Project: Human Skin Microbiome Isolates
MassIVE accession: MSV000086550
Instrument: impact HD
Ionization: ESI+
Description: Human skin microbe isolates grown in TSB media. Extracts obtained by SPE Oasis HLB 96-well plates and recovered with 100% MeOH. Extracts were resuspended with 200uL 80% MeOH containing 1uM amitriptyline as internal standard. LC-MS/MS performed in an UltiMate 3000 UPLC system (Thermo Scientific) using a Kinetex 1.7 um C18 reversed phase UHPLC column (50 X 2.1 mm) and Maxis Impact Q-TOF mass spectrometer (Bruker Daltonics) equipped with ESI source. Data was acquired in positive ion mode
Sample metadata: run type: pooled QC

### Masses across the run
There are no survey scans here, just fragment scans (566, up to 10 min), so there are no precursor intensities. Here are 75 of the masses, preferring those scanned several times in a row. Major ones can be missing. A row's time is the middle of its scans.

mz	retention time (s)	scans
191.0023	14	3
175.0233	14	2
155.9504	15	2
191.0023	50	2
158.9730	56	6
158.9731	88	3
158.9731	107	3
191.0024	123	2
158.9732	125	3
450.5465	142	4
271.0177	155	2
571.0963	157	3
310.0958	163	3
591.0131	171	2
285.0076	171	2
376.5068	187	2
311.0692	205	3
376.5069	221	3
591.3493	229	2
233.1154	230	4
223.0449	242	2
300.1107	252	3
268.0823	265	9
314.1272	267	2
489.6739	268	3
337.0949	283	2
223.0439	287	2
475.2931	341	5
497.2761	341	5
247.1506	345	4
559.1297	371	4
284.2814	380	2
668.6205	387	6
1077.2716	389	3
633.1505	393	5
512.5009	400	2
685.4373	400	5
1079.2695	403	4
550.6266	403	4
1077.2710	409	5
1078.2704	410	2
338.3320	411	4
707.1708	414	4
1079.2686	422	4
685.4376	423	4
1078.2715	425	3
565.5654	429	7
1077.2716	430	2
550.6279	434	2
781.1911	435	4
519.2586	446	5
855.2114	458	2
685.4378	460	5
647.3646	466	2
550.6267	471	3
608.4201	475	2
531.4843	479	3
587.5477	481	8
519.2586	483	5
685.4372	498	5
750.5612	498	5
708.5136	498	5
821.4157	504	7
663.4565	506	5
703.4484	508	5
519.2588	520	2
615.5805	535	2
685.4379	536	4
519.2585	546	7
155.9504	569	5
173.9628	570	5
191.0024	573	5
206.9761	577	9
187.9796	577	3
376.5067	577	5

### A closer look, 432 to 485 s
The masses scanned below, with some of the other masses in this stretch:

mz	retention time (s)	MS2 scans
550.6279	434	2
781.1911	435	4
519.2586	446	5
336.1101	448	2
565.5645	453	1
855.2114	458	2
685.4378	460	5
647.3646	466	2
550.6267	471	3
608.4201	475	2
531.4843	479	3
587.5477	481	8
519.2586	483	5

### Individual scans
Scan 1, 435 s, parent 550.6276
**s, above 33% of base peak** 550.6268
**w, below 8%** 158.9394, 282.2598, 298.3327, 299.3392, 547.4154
Reads as inorganic or metal-containing ion. This scan alone may not settle the call. (p = 0.78)

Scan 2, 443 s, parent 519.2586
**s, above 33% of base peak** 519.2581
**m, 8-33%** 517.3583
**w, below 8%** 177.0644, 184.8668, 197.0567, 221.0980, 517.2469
Ion formula probably C27H34F3N4O3+. This scan alone may not settle the call.

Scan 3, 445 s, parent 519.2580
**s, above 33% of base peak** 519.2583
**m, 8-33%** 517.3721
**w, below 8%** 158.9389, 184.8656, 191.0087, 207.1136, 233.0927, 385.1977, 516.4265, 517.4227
Ion formula probably C27H34F3N4O3+. This scan alone may not settle the call.

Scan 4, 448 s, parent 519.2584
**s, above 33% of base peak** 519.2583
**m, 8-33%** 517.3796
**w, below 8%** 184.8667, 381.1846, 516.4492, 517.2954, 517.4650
Ion formula probably C27H34F3N4O3+. This scan alone may not settle the call.

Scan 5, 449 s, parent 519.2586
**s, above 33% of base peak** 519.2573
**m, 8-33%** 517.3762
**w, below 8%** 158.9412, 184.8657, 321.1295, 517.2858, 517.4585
Ion formula probably C27H34F3N4O3+. This scan alone may not settle the call.

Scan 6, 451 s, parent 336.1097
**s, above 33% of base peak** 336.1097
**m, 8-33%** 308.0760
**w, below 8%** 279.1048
Ion formula probably C17H14N5O3+. This scan alone may not settle the call.

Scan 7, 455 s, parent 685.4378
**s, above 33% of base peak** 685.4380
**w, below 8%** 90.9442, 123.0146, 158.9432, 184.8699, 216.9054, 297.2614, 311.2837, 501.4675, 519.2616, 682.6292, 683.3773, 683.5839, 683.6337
Ion formula probably C42H63NaO4P+. Another ion of the same compound would help confirm this.

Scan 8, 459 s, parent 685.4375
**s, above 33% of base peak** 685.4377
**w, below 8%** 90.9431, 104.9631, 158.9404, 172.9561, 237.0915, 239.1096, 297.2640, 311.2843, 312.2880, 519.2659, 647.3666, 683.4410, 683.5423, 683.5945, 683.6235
Composition C42H63NaO4P+; not identified further. Another ion of the same compound would help confirm this.

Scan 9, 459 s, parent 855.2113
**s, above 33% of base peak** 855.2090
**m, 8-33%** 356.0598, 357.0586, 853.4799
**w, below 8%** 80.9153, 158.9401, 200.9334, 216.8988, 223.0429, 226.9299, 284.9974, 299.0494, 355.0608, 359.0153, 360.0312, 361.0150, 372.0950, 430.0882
Ion formula probably C42H40NaO18+. This scan alone may not settle the call. (p = 0.85).
Peak formulas, by exact mass: m/z 223.0429 C5H12NaO8+ | m/z 357.0586 C16H14NaO8+ | m/z 855.2090 C42H40NaO18+ precursor

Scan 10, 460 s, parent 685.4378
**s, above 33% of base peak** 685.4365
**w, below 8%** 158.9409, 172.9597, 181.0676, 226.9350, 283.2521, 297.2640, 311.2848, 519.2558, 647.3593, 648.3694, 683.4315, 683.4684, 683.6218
Composition C42H63NaO4P+; not identified further. Another ion of the same compound would help confirm this.

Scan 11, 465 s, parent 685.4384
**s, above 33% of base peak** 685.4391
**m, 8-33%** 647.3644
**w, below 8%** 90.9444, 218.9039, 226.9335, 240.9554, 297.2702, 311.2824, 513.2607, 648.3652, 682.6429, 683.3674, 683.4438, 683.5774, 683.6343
Ion formula probably C42H63NaO4P+. Another ion of the same compound would help confirm this.

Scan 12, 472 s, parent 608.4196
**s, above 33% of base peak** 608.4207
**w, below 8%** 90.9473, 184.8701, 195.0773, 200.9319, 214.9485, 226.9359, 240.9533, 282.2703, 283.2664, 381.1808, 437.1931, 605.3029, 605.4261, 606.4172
Ion formula probably C31H64NO6P2+. This scan alone may not settle the call.

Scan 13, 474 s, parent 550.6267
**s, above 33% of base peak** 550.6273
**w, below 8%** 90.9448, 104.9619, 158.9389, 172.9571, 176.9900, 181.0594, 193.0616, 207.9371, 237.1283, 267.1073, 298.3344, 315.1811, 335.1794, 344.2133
Reads as inorganic or metal-containing ion. This scan alone may not settle the call. (p = 0.78)

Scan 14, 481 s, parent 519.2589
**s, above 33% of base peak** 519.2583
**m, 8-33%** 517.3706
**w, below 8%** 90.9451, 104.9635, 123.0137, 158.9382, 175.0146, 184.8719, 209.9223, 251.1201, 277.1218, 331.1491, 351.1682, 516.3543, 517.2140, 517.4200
Ion formula probably C27H34F3N4O3+.

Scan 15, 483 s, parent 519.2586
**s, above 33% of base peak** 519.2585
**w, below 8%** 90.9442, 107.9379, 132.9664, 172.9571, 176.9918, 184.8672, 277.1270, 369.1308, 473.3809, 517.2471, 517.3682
Ion formula probably C27H34F3N4O3+. This scan alone may not settle the call.

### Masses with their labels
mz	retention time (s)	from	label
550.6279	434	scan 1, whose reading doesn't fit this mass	unassigned
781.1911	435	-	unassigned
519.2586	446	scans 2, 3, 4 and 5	tentatively C27H34F3N4O3+
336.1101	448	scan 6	tentatively C17H14N5O3+
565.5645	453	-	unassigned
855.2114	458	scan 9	tentatively C42H40NaO18+
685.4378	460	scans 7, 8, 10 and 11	tentatively C42H63NaO4P+
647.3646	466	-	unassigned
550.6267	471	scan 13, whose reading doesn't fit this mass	unassigned
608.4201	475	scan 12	tentatively C31H64NO6P2+
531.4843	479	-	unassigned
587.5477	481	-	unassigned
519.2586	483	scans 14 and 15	tentatively C27H34F3N4O3+